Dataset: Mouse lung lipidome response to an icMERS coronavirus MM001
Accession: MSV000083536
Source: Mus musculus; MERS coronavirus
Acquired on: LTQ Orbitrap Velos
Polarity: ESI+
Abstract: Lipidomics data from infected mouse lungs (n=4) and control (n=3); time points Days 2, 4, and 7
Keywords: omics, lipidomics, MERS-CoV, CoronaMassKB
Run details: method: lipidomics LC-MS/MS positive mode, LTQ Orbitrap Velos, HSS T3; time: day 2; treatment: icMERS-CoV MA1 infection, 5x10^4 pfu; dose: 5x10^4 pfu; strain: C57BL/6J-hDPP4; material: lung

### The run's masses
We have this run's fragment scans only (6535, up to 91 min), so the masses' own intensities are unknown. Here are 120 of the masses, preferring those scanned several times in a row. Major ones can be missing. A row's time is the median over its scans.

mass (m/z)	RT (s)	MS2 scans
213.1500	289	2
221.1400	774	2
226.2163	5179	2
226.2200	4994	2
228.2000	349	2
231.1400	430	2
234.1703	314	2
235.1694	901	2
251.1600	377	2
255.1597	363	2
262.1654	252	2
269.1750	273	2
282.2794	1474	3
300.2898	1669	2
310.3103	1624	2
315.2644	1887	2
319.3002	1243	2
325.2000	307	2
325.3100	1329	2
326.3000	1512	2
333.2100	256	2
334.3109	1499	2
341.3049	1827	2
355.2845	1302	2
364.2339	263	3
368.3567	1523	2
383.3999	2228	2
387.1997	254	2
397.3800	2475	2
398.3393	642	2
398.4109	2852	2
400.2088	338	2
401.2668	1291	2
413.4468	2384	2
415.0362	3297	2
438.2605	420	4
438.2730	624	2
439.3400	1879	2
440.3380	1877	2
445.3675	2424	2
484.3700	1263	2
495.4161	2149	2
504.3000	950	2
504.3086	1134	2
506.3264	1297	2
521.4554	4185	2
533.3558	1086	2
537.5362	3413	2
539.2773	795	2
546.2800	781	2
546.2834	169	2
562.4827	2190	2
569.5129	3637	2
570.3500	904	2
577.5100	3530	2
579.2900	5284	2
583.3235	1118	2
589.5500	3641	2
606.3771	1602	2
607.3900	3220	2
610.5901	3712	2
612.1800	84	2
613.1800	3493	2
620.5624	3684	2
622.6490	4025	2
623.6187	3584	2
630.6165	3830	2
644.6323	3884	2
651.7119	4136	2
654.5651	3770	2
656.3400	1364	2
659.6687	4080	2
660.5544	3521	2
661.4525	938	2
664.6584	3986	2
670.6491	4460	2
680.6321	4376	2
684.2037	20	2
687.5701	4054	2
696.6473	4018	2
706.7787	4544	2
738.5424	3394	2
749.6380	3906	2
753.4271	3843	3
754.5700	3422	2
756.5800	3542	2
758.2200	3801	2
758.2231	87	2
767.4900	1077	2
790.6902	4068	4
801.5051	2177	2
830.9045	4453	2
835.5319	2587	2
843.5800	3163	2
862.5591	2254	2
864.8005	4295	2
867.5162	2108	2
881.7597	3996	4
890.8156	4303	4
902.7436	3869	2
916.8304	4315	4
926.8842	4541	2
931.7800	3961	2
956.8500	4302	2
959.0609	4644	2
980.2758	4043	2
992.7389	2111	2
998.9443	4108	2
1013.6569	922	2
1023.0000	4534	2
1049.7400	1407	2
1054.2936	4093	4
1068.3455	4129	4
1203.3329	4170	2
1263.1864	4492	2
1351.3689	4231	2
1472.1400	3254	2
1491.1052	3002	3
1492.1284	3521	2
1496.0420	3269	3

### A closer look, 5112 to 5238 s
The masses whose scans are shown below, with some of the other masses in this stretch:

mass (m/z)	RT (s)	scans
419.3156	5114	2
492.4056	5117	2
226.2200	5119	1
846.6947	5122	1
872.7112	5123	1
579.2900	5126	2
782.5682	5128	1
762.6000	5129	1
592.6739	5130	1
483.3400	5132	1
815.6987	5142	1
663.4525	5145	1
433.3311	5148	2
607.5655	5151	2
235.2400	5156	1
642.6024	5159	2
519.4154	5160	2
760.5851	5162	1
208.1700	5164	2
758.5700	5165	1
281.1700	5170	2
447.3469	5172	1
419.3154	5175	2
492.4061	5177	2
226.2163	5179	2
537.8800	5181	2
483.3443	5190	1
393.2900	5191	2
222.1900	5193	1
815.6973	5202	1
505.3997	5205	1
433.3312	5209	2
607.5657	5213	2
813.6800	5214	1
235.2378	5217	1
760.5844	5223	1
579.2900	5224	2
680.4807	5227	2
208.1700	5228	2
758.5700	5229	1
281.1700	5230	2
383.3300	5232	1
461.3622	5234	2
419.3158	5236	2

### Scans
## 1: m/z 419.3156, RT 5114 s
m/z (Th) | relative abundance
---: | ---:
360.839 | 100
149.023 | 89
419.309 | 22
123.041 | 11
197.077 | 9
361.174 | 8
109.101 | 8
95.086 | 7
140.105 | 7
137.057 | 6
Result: Likely formula C26H42O4 ([M+H]+, ion C26H43O4+).

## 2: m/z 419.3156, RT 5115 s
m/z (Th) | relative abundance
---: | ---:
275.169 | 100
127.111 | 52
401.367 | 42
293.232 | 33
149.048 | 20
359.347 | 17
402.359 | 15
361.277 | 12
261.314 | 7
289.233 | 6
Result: Tentative composition C26H43O4+. A better scan would help confirm this. Much of the strong signal is not assigned to this ion.

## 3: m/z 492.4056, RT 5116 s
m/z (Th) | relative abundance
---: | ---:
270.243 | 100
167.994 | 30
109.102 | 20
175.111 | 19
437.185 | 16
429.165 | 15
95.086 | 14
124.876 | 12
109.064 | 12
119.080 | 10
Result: Fragments with one fitting formula: 109.102 C8H13+, 95.086 C7H11+. No confident formula. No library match.

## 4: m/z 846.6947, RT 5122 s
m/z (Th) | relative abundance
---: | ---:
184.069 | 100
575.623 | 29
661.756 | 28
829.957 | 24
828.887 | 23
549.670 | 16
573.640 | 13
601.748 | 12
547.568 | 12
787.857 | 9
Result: Tentative composition C48H97NO8P+.

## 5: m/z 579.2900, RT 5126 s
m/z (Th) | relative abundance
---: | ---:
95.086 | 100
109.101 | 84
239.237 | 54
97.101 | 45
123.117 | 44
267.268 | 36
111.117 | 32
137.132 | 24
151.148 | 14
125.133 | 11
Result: Fragments with one fitting formula: 123.117 C9H15+, 111.117 C8H15+, 109.101 C8H13+, 97.101 C7H13+, 95.086 C7H11+. No confident formula. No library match.

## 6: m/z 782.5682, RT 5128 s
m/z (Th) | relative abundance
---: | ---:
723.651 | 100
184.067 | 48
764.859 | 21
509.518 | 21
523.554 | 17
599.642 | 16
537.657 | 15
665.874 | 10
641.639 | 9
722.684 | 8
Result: Tentative composition C44H81NO8P+. Much of the strong signal is not assigned to this ion.

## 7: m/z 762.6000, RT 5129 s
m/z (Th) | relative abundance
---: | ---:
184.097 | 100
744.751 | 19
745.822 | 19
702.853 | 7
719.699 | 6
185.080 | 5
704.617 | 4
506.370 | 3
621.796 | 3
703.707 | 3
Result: A weak lead: PC 34:0, C42H84NO8P, [M+H]+.

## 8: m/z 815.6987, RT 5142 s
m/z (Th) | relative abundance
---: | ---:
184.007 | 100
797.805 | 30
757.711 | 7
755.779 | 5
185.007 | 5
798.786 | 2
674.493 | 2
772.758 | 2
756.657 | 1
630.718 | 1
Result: Tentative composition C47H96N2O6P+.

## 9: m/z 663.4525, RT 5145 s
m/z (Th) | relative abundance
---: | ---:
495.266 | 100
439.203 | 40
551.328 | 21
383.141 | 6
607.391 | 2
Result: Level 2: Tris(2,4-di-tert-butylphenyl)phosphate | C42H63O4P | [M+H]+ | CC(C)(C)c1ccc(OP(=O)(Oc2ccc(C(C)(C)C)cc2C(C)(C)C)Oc2ccc(C(C)(C)C)cc2C(C)(C)C)c(C(C)(C)C)c1

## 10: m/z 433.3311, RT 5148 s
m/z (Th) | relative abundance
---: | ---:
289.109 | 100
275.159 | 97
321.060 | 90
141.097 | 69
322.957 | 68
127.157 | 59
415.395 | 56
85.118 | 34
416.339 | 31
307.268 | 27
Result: Tentative composition C27H45O4+. Much of the strong signal is not assigned to this ion.

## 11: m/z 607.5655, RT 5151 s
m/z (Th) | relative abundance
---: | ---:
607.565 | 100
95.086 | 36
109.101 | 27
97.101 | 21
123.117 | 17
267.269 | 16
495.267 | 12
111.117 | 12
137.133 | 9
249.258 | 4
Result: The ion is C39H75O4+. Class: Glycerolipids.

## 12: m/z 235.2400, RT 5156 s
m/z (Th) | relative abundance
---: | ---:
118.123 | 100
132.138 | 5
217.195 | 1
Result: Tentative composition C12H31N2O2+.

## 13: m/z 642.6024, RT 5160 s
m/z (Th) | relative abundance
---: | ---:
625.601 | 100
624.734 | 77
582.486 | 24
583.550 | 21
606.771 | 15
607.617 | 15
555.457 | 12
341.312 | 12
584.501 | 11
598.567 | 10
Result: Tentative composition C39H80NO5+.

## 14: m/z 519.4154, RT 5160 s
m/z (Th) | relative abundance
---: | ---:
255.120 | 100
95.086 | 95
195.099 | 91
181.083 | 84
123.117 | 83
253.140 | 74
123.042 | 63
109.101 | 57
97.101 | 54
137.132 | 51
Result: Fragments with one fitting formula: 123.117 C9H15+, 109.101 C8H13+, 97.101 C7H13+, 95.086 C7H11+. No confident formula. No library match.

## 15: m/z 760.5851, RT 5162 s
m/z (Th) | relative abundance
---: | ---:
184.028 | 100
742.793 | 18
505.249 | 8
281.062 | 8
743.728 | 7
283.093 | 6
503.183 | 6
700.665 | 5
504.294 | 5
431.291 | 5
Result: Tentative composition C42H83NO8P+.

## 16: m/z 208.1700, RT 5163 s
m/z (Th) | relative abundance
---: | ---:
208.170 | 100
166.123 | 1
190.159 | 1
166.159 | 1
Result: Neutral losses: H2O to 190.159, C2H2O to 166.159, C3H6 to 166.123. Tentative composition C13H22NO+.

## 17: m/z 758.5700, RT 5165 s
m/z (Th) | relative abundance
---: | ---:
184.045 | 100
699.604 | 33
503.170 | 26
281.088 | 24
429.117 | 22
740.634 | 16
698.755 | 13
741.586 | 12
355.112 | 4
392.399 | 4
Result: Tentative composition C42H81NO8P+.

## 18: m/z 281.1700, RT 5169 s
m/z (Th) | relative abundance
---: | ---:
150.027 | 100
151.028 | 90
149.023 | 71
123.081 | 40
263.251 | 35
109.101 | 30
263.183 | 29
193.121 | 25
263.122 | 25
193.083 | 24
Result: Tentative composition C14H26NaO4+. This spectrum alone may not be enough to confirm it.

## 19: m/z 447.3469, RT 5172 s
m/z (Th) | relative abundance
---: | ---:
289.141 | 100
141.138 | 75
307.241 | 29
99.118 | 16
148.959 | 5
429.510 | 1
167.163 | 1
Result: Fragments with one fitting formula: 141.138 C8H17N2+, 99.118 C7H15+. No confident formula. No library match.

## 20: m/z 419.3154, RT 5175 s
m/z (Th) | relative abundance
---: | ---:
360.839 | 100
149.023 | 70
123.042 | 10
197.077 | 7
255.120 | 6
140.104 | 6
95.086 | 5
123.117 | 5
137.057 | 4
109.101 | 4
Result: Likely formula C26H42O4 ([M+H]+, ion C26H43O4+).

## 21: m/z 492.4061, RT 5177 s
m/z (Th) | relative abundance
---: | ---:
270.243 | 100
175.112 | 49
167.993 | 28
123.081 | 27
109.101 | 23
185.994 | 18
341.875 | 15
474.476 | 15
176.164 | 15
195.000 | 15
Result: Fragments with one fitting formula: 109.101 C8H13+. Formula candidates: C30H54NO4+, score 0.38. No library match.

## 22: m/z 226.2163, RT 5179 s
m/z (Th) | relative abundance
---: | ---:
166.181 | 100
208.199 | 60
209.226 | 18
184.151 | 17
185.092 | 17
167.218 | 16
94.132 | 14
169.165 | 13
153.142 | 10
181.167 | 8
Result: The ion is C14H28NO+. A better scan would help confirm this. Much of the strong signal is not assigned to this ion.

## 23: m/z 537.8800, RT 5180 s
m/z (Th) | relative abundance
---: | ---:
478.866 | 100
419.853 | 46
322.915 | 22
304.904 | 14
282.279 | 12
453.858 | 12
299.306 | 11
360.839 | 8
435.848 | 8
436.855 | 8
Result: Reads as inorganic or metal-containing ion.

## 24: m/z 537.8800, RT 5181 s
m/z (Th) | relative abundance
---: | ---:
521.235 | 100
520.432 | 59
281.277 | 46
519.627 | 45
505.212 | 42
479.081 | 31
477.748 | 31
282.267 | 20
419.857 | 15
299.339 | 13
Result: Reads as inorganic or metal-containing ion. A better scan would help confirm this.

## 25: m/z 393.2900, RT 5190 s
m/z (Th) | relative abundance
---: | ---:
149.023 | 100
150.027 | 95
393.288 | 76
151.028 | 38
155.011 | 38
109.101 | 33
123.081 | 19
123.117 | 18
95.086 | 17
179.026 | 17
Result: Fragments with one fitting formula: 123.117 C9H15+, 109.101 C8H13+, 95.086 C7H11+. No confident formula. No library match.

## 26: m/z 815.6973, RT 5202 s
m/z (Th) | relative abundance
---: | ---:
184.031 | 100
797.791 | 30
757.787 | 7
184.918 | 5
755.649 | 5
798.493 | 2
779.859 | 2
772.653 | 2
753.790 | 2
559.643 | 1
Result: Probably SM 42:1;O2, C47H95N2O6P, as [M+H]+.

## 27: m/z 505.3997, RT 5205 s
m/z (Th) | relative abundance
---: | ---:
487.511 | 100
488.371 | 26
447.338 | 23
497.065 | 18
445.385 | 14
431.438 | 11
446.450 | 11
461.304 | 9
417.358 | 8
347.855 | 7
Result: Tentative composition C30H53N2O4+.

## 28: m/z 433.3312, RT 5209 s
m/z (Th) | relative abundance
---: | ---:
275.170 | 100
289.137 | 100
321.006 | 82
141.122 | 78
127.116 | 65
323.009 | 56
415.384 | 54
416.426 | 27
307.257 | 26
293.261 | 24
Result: Tentative composition C27H45O4+. Much of the strong signal is not assigned to this ion.

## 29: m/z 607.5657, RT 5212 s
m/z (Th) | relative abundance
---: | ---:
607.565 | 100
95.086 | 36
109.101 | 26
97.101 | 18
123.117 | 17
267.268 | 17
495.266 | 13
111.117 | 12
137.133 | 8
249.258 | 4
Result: The ion is C39H75O4+.

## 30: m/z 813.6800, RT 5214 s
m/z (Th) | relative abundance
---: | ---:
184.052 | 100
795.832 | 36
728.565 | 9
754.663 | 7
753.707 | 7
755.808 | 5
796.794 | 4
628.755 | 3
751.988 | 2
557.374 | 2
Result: A weak lead: SM 42:2;O2, C47H93N2O6P, [M+H]+. A better scan would help confirm this.

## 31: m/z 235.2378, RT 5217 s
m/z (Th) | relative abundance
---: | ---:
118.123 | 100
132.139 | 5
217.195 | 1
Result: Tentative composition C12H31N2O2+.

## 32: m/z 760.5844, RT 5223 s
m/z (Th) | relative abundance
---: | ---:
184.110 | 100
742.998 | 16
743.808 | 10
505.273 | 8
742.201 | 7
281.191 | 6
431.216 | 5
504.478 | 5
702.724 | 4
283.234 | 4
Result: Tentative composition C42H83NO8P+.

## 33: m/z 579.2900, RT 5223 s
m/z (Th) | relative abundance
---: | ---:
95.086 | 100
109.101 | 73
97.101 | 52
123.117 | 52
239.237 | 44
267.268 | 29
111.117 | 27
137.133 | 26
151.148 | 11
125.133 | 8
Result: Fragments with one fitting formula: 123.117 C9H15+, 111.117 C8H15+, 109.101 C8H13+, 97.101 C7H13+, 95.086 C7H11+. No confident formula. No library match.

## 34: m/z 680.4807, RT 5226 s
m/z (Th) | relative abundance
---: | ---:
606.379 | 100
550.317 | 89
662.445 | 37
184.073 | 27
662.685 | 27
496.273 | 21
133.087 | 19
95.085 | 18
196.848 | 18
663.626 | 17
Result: Fragments with one fitting formula: 95.085 C7H11+. Formula candidates: C42H67NO4P+, score 0.11. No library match.

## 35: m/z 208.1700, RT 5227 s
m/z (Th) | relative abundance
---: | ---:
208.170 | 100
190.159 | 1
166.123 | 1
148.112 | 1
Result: Likely formula C13H21NO ([M+H]+, ion C13H22NO+).
Candidates for C13H21NO [M+H]+, with the chance of each: 1-(4-methylphenyl)-2-(propan-2-ylamino)propan-1-ol, Cc1ccc(C(O)C(C)NC(C)C)cc1 (13%); not listed (87%)

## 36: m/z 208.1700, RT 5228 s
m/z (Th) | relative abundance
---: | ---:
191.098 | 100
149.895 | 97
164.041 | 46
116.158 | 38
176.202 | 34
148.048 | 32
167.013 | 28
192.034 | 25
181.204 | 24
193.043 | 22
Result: The ion is C13H22NO+. A better scan would help confirm this. Much of the strong signal is not assigned to this ion.

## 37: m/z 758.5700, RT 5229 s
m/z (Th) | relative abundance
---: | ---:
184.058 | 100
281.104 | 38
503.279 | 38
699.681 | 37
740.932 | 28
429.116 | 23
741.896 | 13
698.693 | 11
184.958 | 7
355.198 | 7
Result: Tentative composition C42H81NO8P+.

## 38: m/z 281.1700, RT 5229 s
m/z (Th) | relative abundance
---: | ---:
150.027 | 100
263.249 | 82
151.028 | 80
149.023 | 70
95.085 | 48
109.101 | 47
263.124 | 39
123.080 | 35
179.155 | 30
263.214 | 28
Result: Fragments with one fitting formula: 95.085 C7H11+. No confident formula. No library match.

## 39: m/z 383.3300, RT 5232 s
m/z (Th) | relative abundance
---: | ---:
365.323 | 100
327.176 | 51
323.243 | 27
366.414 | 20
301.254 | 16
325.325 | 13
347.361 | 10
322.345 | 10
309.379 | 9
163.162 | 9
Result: Tentative composition C27H43O+.
Candidates, with the chance of each: 7-dehydrodesmosterol, CC(C)=CCCC(C)C1CCC2C3=CC=C4CC(O)CCC4(C)C3CCC21C as [M+H]+ (25%); CC(C)CCCC(C)C1CCC2C3=CC=C4CC(O)CCC4(C)C3=CCC21C as [M+H]+ (6%); cholesta-5,7-dien-3beta,24S-diol, CC(C)C(O)CCC(C)C1CCC2C3=CC=C4CC(O)CCC4(C)C3CCC21C as [M+H-H2O]+ (4%); not listed (65%)

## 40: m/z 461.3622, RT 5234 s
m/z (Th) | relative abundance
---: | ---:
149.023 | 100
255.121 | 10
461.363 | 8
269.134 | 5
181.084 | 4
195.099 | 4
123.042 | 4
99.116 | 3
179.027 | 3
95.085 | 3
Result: Likely formula C29H48O4 ([M+H]+, ion C29H49O4+). Class: Benzene and substituted derivatives. A better scan would help confirm this.
Candidates for C29H48O4 [M+H]+, with the chance of each: 1-O-decyl 2-O-undecyl benzene-1,2-dicarboxylate, CCCCCCCCCCCOC(=O)c1ccccc1C(=O)OCCCCCCCCCC (21%); 2-henicosoxycarbonylbenzoic acid, CCCCCCCCCCCCCCCCCCCCCOC(=O)c1ccccc1C(=O)O (10%); not listed (69%)

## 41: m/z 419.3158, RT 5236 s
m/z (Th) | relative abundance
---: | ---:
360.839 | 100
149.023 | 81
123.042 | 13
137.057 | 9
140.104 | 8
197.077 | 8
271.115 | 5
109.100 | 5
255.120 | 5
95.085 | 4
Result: Likely formula C26H42O4 ([M+H]+, ion C26H43O4+).

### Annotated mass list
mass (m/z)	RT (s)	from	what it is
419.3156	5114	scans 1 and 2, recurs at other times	probably C26H42O4 [M+H]+ (perhaps background, or a peak's tail)
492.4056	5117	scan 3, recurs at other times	unknown (perhaps background, or a peak's tail)
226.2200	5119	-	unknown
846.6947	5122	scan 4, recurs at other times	tentatively C48H97NO8P+ (perhaps background, or a peak's tail)
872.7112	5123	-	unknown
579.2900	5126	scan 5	unknown
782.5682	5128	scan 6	tentatively C44H81NO8P+ (the spectrum may be mixed)
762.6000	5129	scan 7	tentatively PC 34:0, C42H84NO8P [M+H]+
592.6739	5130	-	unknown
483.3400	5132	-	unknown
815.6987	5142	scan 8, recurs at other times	tentatively C47H96N2O6P+ (perhaps background, or a peak's tail)
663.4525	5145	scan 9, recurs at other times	putatively Tris(2,4-di-tert-butylphenyl)phosphate, C42H63O4P [M+H]+, usually a lab contaminant (perhaps background, or a peak's tail)
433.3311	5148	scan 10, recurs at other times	tentatively C27H45O4+ (the spectrum may be mixed) (perhaps background, or a peak's tail)
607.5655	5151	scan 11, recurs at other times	C39H75O4+ (perhaps background, or a peak's tail)
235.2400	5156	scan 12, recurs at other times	tentatively C12H31N2O2+ (perhaps background, or a peak's tail)
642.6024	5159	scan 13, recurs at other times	tentatively C39H80NO5+ (perhaps background, or a peak's tail)
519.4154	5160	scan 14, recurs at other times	unknown (perhaps background, or a peak's tail)
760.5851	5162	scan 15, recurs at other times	tentatively C42H83NO8P+ (perhaps background, or a peak's tail)
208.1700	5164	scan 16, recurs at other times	tentatively C13H22NO+ (perhaps background, or a peak's tail)
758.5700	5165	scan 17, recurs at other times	tentatively C42H81NO8P+ (perhaps background, or a peak's tail)
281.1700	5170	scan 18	tentatively C14H26NaO4+
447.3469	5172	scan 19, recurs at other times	unknown (perhaps background, or a peak's tail)
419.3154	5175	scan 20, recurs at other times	probably C26H42O4 [M+H]+ (perhaps background, or a peak's tail)
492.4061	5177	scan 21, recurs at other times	unknown (perhaps background, or a peak's tail)
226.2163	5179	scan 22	probably C14H28NO+ (the spectrum may be mixed)
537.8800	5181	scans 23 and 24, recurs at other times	probably an inorganic or metal-containing ion (perhaps background, or a peak's tail)
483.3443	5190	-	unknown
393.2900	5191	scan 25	unknown
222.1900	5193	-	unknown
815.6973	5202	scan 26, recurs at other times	likely SM 42:1;O2, C47H95N2O6P [M+H]+ (perhaps background, or a peak's tail)
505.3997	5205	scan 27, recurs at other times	tentatively C30H53N2O4+ (perhaps background, or a peak's tail)
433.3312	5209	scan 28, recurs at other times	tentatively C27H45O4+ (the spectrum may be mixed) (perhaps background, or a peak's tail)
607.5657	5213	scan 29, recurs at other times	C39H75O4+ (perhaps background, or a peak's tail)
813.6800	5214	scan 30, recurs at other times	tentatively SM 42:2;O2, C47H93N2O6P [M+H]+ (perhaps background, or a peak's tail)
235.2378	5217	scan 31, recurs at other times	tentatively C12H31N2O2+ (perhaps background, or a peak's tail)
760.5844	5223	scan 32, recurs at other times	tentatively C42H83NO8P+ (perhaps background, or a peak's tail)
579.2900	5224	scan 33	unknown
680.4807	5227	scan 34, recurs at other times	unknown (perhaps background, or a peak's tail)
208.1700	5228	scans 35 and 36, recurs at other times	probably C13H21NO [M+H]+ (perhaps background, or a peak's tail)
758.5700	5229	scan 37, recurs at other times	tentatively C42H81NO8P+ (perhaps background, or a peak's tail)
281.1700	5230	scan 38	unknown
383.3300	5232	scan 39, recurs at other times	tentatively C27H43O+ (perhaps background, or a peak's tail)
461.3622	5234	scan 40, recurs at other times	probably C29H48O4 [M+H]+ (perhaps background, or a peak's tail)
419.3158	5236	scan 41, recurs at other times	probably C26H42O4 [M+H]+ (perhaps background, or a peak's tail)